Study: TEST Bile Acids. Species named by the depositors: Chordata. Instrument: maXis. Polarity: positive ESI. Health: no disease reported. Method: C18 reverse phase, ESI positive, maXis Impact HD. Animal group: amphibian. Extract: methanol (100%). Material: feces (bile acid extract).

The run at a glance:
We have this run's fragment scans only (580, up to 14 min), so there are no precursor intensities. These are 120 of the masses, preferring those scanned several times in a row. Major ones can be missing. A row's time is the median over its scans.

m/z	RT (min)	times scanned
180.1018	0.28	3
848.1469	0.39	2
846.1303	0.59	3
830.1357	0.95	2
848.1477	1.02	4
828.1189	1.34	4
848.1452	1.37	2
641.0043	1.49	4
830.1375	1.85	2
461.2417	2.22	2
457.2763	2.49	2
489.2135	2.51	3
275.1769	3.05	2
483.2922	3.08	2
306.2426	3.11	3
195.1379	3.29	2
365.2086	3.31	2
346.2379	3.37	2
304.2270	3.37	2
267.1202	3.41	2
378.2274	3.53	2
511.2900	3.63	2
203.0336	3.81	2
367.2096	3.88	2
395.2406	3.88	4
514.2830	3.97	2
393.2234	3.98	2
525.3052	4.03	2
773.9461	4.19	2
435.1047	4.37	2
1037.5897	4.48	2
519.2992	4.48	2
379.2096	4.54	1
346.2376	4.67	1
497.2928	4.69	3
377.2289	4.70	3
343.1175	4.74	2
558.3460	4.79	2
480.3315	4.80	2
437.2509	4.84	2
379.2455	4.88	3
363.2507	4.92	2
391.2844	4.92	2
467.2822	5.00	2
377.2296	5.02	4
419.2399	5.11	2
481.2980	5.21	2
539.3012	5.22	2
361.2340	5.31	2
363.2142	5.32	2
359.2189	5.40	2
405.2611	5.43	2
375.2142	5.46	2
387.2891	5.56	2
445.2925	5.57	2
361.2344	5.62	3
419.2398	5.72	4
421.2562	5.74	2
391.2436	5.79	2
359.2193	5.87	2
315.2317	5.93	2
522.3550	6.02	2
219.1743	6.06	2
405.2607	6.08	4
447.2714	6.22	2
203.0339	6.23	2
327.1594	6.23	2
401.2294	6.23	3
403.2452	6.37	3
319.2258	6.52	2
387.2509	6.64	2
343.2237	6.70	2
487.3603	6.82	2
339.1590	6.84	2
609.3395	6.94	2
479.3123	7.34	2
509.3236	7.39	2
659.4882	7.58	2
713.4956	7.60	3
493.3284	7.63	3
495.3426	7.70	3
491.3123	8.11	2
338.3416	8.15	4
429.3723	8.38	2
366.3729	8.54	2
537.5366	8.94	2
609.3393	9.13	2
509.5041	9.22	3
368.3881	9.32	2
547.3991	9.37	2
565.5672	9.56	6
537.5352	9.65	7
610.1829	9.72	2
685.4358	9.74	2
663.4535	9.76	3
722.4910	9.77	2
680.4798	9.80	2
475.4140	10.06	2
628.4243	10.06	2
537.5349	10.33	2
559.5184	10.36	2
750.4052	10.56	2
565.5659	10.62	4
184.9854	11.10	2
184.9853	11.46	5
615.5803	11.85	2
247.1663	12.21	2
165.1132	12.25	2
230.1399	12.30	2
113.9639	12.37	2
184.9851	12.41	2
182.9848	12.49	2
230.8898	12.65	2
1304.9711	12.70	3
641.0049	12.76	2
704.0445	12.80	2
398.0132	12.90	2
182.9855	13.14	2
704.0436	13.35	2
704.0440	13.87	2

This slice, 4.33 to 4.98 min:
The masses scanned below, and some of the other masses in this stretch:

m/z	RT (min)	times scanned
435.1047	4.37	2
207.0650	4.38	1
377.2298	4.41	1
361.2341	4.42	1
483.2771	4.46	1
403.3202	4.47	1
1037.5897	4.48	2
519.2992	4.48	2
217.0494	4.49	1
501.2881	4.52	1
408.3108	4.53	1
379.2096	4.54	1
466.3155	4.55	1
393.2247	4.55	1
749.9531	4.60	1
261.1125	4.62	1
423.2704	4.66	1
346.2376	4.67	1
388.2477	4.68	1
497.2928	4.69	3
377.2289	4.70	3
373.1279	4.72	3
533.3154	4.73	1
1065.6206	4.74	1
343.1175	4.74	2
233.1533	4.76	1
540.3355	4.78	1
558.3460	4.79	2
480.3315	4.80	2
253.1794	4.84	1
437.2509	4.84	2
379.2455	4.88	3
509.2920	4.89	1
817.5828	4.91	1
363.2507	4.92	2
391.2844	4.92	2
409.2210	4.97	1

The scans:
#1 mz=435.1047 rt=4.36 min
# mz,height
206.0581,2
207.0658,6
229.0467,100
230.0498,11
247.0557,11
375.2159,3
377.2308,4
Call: Ion formula probably C22H20NaO8+. This scan alone may not settle the call.
Peak assignments:
  207.0658: C11H11O4+
  229.0467: C11H10NaO4+

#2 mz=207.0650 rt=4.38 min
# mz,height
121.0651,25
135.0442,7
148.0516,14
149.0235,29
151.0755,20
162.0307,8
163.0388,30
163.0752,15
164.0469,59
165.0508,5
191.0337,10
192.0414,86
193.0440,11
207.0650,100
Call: Citropten, C11H10O4, [M+H]+, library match (level 2). SMILES COc1cc(OC)c2ccc(=O)oc2c1 Isomers are not excluded. Compound class: Phenylpropanoids and polyketides > Coumarins and derivatives.
Peak assignments:
  121.0651: C8H9O+
  135.0442: C8H7O2+
  148.0516: C9H8O2+•
  149.0235: C8H5O3+
  151.0755: C9H11O2+
  163.0388: C9H7O3+
  163.0752: C10H11O2+
  164.0469: C9H8O3+•
  191.0337: C10H7O4+
  192.0414: C10H8O4+•
  207.0650: precursor

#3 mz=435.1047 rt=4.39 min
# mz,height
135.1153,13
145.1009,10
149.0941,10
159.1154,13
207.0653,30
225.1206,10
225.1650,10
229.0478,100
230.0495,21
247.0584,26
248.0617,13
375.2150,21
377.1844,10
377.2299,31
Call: Elutes with scan 2, and together they fit one molecule, C11H10O4, as [M+H]+ there and [2M+Na]+ here. That would make the ion C22H20NaO8+.
Peak assignments:
  145.1009: C11H13+
  207.0653: C11H11O4+
  229.0478: C11H10NaO4+
  247.0584: C11H12NaO5+

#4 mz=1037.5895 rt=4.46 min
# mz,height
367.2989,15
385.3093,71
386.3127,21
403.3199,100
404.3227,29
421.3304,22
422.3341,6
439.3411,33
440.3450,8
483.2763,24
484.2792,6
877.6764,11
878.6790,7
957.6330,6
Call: Ion formula C52H93O16S2+; adduct and structure open. Likely class: Steroids and steroid derivatives.
Peak assignments:
  367.2989: C26H39O+
  385.3093: C26H41O2+
  403.3199: C26H43O3+
  421.3304: C26H45O4+
  957.6330: C52H93O13S+

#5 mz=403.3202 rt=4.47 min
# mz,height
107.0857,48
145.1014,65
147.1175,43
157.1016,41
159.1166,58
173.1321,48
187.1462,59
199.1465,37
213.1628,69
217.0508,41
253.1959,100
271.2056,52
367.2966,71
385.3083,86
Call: Ion formula C26H43O3+; adduct and structure open.

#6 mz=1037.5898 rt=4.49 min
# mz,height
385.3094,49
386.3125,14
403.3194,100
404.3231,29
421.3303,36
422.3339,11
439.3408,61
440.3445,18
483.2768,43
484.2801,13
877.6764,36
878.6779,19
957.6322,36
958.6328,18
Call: Ion formula C52H93O16S2+; adduct and structure open. Likely class: Steroids and steroid derivatives.
Peak assignments:
  385.3094: C26H41O2+
  403.3194: C26H43O3+
  421.3303: C26H45O4+
  483.2768: C26H43O6S+
  957.6322: C52H93O13S+

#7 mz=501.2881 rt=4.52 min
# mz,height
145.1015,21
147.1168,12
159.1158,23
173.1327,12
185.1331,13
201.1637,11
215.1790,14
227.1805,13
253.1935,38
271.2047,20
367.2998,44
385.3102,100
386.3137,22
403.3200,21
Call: Ion formula C26H45O7S+; adduct and structure open.

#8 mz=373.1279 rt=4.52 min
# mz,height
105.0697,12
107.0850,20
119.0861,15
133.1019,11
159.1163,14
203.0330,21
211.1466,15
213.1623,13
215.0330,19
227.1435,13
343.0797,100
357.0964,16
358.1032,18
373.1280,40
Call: C20H21O7+; most likely C20H20O7 as [M+H]+. No structure assigned.
Peak assignments:
  105.0697: C8H9+
  107.0850: C8H11+
  119.0861: C9H11+
  133.1019: C10H13+
  159.1163: C12H15+
  203.0330: C11H7O4+
  215.0330: C12H7O4+
  227.1435: C16H19O+
  343.0797: C18H15O7+
  357.0964: C19H17O7+
  358.1032: C19H18O7+•
  373.1280: precursor

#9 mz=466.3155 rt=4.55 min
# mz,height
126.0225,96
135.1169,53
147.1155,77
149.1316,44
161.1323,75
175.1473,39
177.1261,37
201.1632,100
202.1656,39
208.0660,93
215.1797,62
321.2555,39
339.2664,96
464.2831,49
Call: Tentatively glycocholic acid, CC(CCC(=O)NCC(=O)O)C1CCC2C3C(O)CC4CC(O)CCC4(C)C3CC(O)C12C or a related isomer (C26H43NO6, [M+H]+).

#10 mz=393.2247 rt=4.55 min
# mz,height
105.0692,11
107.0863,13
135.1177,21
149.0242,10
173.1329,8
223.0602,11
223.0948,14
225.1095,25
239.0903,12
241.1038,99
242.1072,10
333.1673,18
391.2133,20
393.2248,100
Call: Ion formula probably C20H34NaO6+.
Peak assignments:
  105.0692: C8H9+
  107.0863: C8H11+
  135.1177: C10H15+
  149.0242: C8H5O3+
  173.1329: C13H17+
  223.0948: C10H16NaO4+
  225.1095: C10H18NaO4+
  239.0903: C12H15O5+
  241.1038: C10H18NaO5+
  333.1673: C17H26NaO5+
  393.2248: precursor
Candidates for C20H34O6 [M+Na]+, with the chance of each:
  TXB2, CCCCCC(O)C=CC1OC(O)CC(O)C1CC=CCCCC(=O)O (23%)
  none of these (77%)

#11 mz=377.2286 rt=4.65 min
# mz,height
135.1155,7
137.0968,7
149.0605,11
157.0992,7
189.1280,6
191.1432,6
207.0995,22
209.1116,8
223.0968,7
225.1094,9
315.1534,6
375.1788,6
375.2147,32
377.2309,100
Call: Ion formula probably C20H34NaO5+. This scan alone may not settle the call.

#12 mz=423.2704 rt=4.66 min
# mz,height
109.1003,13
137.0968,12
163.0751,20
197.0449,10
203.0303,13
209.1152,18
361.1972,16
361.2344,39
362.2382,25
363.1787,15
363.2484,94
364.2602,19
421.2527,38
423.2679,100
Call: Losses from the precursor: C2H4O2 to 363.2484.

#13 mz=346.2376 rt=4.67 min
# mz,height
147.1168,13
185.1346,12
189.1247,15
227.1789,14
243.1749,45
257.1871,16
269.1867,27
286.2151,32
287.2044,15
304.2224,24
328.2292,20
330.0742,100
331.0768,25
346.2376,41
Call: Ion formula C21H32NO3+; adduct and structure open. Much of the strong signal is not assigned to this ion.

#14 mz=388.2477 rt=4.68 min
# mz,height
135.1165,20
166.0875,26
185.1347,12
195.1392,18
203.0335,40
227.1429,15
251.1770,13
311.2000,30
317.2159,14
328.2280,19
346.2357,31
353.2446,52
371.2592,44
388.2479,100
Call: Ion formula probably C23H34NO4+.

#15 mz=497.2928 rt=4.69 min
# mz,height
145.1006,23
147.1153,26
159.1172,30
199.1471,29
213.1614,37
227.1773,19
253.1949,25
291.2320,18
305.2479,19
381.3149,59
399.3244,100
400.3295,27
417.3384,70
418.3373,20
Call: Ion formula C27H45O6S+; adduct and structure open. This scan alone may not settle the call.

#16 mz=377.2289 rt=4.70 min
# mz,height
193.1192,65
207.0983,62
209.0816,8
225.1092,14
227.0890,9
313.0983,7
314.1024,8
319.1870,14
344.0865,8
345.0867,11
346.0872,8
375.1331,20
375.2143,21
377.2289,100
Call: Ion formula probably C20H34NaO5+. This scan alone may not settle the call.
Peak assignments:
  193.1192: C10H18NaO2+
  207.0983: C10H16NaO3+
  209.0816: C11H13O4+
  225.1092: C10H18NaO4+
  227.0890: C9H16NaO5+
  319.1870: C17H28NaO4+
  377.2289: precursor

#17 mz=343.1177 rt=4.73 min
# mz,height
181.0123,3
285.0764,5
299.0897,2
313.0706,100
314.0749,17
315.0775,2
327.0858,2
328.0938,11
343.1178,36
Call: C19H18O6, [M+H]+: 6-Demethoxytangeretin or an isomer (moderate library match). COc1ccc(-c2cc(=O)c3c(OC)cc(OC)c(OC)c3o2)cc1. Compound class: Phenylpropanoids and polyketides > Flavonoids.
Peak assignments:
  181.0123: C8H5O5+
  285.0764: C16H13O5+
  313.0706: C17H13O6+
  327.0858: C18H15O6+
  328.0938: C18H16O6+•
  343.1178: precursor

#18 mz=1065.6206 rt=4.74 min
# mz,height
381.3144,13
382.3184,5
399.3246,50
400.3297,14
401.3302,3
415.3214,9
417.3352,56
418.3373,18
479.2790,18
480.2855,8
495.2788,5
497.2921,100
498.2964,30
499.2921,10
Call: Ion formula C54H97O16S2+; adduct and structure open. Likely class: Steroids and steroid derivatives.
Peak assignments:
  381.3144: C27H41O+
  399.3246: C27H43O2+
  415.3214: C27H43O3+
  417.3352: C27H45O3+
  497.2921: C27H45O6S+
Candidates for C27H48O8S [2M+H]+, with the chance of each:
  5b-Cyprinol sulfate, CC(CCCC(CO)COS(=O)(=O)O)C1CCC2C3C(O)CC4CC(O)CCC4(C)C3CC(O)C12C (24%)
  CC(CCCC(CO)COS(=O)(=O)O)C1CCC2C3C(O)CC4CC(O)CCC4(C)C3C(O)CC12C (7%)
  CC(CCCC(C)(O)COS(=O)(=O)O)C1CCC2C3C(O)CC4CC(O)CCC4(C)C3CC(O)C12C (3%)
  none of these (66%)

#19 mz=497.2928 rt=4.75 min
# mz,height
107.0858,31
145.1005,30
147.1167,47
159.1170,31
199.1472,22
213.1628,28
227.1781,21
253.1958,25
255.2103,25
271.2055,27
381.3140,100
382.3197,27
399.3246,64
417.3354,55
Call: Ion formula C27H45O6S+; adduct and structure open. Likely class: Steroids and steroid derivatives.
Peak assignments:
  107.0858: C8H11+
  145.1005: C11H13+
  147.1167: C11H15+
  159.1170: C12H15+
  199.1472: C15H19+
  213.1628: C16H21+
  253.1958: C19H25+
  255.2103: C19H27+
  271.2055: C19H27O+
  399.3246: C27H43O2+
  417.3354: C27H45O3+

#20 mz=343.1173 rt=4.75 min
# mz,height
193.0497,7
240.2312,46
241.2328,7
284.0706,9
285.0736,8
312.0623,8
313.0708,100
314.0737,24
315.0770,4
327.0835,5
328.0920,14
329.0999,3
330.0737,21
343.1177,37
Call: Ion formula C19H19O6+; adduct and structure open. This scan alone may not settle the call.

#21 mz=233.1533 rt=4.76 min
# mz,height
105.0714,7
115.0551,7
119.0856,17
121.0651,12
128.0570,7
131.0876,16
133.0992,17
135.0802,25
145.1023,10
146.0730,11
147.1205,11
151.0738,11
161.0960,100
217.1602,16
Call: C15H21O2+; most likely C15H20O2 as [M+H]+. No structure assigned.
Peak assignments:
  115.0551: C9H7+
  119.0856: C9H11+
  121.0651: C8H9O+
  135.0802: C9H11O+
  146.0730: C10H10O+•
  161.0960: C11H13O+

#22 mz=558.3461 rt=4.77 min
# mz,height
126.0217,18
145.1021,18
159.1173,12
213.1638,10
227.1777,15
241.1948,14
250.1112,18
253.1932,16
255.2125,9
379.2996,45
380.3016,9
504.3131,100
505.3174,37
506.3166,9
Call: Tentatively CC(CCCC(C)C1CCC2C3C(O)CC4CC(O)CCC4(C)C3CC(O)C12C)C(=O)NCCS(=O)(=O)O or a related isomer (C29H51NO7S, [M+H]+). Likely class: Steroids and steroid derivatives.
Peak assignments:
  126.0217: C2H8NO3S+
  159.1173: C12H15+
  213.1638: C16H21+
  241.1948: C18H25+
  250.1112: C10H20NO4S+
  379.2996: C27H39O+
  504.3131: C29H46NO4S+
Candidates for C29H51NO7S [M+H]+, with the chance of each:
  CC(CCCC(C)C1CCC2C3C(O)CC4CC(O)CCC4(C)C3CC(O)C12C)C(=O)NCCS(=O)(=O)O (27%)
  CC(CCCC(C)C1C(O)CC2C3C(O)CC4CC(O)CCC4(C)C3CCC21C)C(=O)NCCS(=O)(=O)O (in silico) (6%)
  CC(CCCC(C)C1CCC2C3C(O)CC4CC(O)CC(O)C4(C)C3CCC12C)C(=O)NCCS(=O)(=O)O (5%)
  none of these (62%)

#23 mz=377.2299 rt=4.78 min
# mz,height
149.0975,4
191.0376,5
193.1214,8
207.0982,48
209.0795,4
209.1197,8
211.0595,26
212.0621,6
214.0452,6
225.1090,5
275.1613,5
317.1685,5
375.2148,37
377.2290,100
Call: Ion formula probably C20H34NaO5+.

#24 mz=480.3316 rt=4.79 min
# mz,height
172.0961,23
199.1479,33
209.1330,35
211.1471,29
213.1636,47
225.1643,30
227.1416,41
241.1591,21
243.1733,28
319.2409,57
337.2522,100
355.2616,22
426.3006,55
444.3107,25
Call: Putatively Ala-CA (C27H45NO6, [M+H]+): OC1CCC2(C)C(C1)CC(O)C1C2CC(O)C2(C)C(C(C)CCC(=O)NC(C)C(=O)O)CCC12.
Peak assignments:
  172.0961: C8H14NO3+ (piece *C(C)CCC(=O)NC(C)C(=O)O)
  199.1479: C15H19+
  209.1330: C16H17+
  211.1471: C16H19+
  213.1636: C16H21+
  225.1643: C17H21+
  241.1591: C17H21O+
  243.1733: C17H23O+
  319.2409: C24H31+
  337.2522: C24H33O+
  426.3006: C27H40NO3+
  444.3107: C27H42NO4+

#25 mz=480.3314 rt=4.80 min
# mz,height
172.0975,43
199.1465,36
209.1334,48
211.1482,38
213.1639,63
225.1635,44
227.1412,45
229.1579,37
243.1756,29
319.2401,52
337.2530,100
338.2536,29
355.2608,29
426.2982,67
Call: [M+H]+ of C27H45NO6: Ala-CA, CC(NC(=O)CCC(C)C1CCC2C3C(O)CC4CC(O)CCC4(C)C3CC(O)C12C)C(=O)O, or an isomer much like it. Likely class: Steroids and steroid derivatives.
Peak assignments:
  172.0975: C8H14NO3+
  211.1482: C16H19+
  213.1639: C16H21+
  225.1635: C17H21+
  229.1579: C16H21O+
  337.2530: C24H33O+
  426.2982: C24H42O6+•
Candidates for C27H45NO6 [M+H]+, with the chance of each:
  Ala-CA, CC(NC(=O)CCC(C)C1CCC2C3C(O)CC4CC(O)CCC4(C)C3CC(O)C12C)C(=O)O (21%)
  CC(CCC(=O)NCCC(=O)O)C1CCC2C3C(O)CC4CC(O)CCC4(C)C3CC(O)C12C (9%)
  Cholylsarcosine, CC(CCC(=O)N(C)CC(=O)O)C1CCC2C3C(O)CC4CC(O)CCC4(C)C3CC(O)C12C (4%)
  none of these (66%)

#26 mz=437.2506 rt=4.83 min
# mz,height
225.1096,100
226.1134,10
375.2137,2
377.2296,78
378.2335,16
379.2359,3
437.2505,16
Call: C22H38NaO7+; most likely C22H38O7 as [M+Na]+. No structure assigned.
Peak assignments:
  225.1096: C10H18NaO4+
  377.2296: C20H34NaO5+
  437.2505: precursor

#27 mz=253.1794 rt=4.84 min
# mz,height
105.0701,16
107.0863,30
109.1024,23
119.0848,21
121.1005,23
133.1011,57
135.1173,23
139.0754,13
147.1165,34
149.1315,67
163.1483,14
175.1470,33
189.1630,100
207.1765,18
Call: C15H25O3+; most likely C15H24O3 as [M+H]+. No structure assigned.
Peak assignments:
  105.0701: C8H9+
  107.0863: C8H11+
  119.0848: C9H11+
  121.1005: C9H13+
  133.1011: C10H13+
  135.1173: C10H15+
  139.0754: C8H11O2+
  147.1165: C11H15+
  149.1315: C11H17+
  163.1483: C12H19+
  175.1470: C13H19+
  189.1630: C14H21+

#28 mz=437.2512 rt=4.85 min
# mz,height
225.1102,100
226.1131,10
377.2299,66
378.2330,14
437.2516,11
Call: C22H38NaO7+; most likely C22H38O7 as [M+Na]+. No structure assigned.
Peak assignments:
  225.1102: C10H18NaO4+
  377.2299: C20H34NaO5+
  437.2516: precursor

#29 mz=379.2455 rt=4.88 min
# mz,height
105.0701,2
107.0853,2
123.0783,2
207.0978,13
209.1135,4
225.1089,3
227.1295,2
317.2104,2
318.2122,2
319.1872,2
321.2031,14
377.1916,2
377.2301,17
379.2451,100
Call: Ion formula probably C20H36NaO5+.

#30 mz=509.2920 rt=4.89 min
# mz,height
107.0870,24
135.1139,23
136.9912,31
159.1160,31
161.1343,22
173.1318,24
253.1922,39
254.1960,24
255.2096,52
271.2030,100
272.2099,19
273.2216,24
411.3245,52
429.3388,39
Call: Fragments with one fitting formula: 173.1318 C13H17+.

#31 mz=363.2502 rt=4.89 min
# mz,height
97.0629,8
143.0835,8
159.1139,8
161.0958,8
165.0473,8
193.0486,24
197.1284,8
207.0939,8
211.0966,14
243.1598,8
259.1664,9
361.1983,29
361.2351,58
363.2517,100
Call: Ion formula probably C20H36NaO4+.

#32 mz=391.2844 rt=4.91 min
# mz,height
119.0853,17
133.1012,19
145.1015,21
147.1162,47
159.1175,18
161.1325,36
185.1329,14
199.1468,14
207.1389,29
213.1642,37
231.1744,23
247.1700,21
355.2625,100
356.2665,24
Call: C24H39O4+; most likely C24H38O4 as [M+H]+. No structure assigned. Likely class: Steroids and steroid derivatives.
Peak assignments:
  119.0853: C9H11+
  133.1012: C10H13+
  145.1015: C11H13+
  147.1162: C11H15+
  159.1175: C12H15+
  161.1325: C12H17+
  185.1329: C14H17+
  213.1642: C16H21+
  231.1744: C16H23O+
  247.1700: C16H23O2+
  355.2625: C24H35O2+
Candidates, with the chance of each:
  CC(CCC(=O)O)C1CCC2C3CC(=O)C4CC(O)CCC4(C)C3CCC12C as [M+H]+ (16%)
  3beta,7beta-Dihydroxychol-5-en-24-oic Acid, CC(CCC(=O)O)C1CCC2C3C(O)C=C4CC(O)CCC4(C)C3CCC12C as [M+H]+ (6%)
  Muricholic acid, CC(CCC(=O)O)C1CCC2C3C(O)C(O)C4CC(O)CCC4(C)C3CCC12C as [M+H-H2O]+ (4%)
  12alpha-hydroxy-3-oxo-5beta-cholan-24-oate, CC(CCC(=O)O)C1CCC2C3CCC4CC(=O)CCC4(C)C3CC(O)C12C as [M+H]+ (4%)
  none of these (70%)

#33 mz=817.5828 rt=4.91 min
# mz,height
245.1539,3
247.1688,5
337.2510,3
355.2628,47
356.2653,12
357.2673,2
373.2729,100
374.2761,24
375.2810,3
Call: Ion formula C48H81O10+; adduct and structure open. Likely class: Steroids and steroid derivatives.
Peak assignments:
  247.1688: C16H23O2+
  355.2628: C24H35O2+
  373.2729: C24H37O3+

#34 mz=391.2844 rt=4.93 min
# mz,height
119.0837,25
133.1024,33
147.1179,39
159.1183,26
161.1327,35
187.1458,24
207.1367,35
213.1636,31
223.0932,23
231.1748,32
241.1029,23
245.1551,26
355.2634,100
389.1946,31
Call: Ion formula C24H39O4+; adduct and structure open.

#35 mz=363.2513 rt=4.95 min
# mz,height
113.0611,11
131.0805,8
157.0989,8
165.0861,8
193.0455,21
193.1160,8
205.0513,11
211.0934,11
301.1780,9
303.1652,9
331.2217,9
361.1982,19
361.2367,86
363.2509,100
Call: Unassigned.

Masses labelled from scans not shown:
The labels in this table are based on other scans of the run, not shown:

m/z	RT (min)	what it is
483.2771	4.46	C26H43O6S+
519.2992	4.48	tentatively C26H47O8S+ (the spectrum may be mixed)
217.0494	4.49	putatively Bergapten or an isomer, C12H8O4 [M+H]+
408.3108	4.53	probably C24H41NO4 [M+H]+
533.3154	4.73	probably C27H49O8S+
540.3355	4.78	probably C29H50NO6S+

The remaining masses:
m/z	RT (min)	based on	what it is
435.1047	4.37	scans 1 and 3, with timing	probably [2M+Na]+ of the molecule that gives 207.0650 (putatively Citropten)
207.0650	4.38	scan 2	putatively Citropten, C11H10O4 [M+H]+
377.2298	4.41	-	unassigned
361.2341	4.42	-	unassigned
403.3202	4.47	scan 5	probably C26H43O3+
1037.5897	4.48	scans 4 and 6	C52H93O16S2+
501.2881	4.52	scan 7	probably C26H45O7S+
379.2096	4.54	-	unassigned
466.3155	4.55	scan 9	tentatively glycocholic acid or an isomer, C26H43NO6 [M+H]+
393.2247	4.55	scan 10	tentatively C20H34NaO6+
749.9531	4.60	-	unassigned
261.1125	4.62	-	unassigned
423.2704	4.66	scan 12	unassigned
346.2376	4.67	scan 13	probably C21H32NO3+ (the spectrum may be mixed)
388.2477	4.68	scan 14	tentatively C23H34NO4+
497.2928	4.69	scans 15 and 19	probably C27H45O6S+
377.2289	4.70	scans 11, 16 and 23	tentatively C20H34NaO5+
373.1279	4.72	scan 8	probably C20H20O7 [M+H]+
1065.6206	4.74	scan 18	C54H97O16S2+
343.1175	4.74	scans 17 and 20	tentatively 6-Demethoxytangeretin or an isomer, C19H18O6 [M+H]+
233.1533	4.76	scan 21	probably C15H20O2 [M+H]+
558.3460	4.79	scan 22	tentatively CC(CCCC(C)C1CCC2C3C(O)CC4CC(O)CCC4(C)C3CC(O)C12C)C(=O)NCCS(=O)(=O)O or an isomer, C29H51NO7S [M+H]+
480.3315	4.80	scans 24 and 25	putatively Ala-CA, C27H45NO6 [M+H]+
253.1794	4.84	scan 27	probably C15H24O3 [M+H]+
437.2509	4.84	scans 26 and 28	probably C22H38O7 [M+Na]+
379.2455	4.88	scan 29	tentatively C20H36NaO5+
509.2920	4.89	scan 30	unassigned
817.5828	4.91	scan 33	C48H81O10+
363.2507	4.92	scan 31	tentatively C20H36NaO4+
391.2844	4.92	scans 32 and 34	probably C24H38O4 [M+H]+
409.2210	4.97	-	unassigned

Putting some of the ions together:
- At 4.38 min, 2 masses probably come from one molecule, putatively Citropten (C11H10O4): 207.0650 [M+H]+ and 435.1047 [2M+Na]+.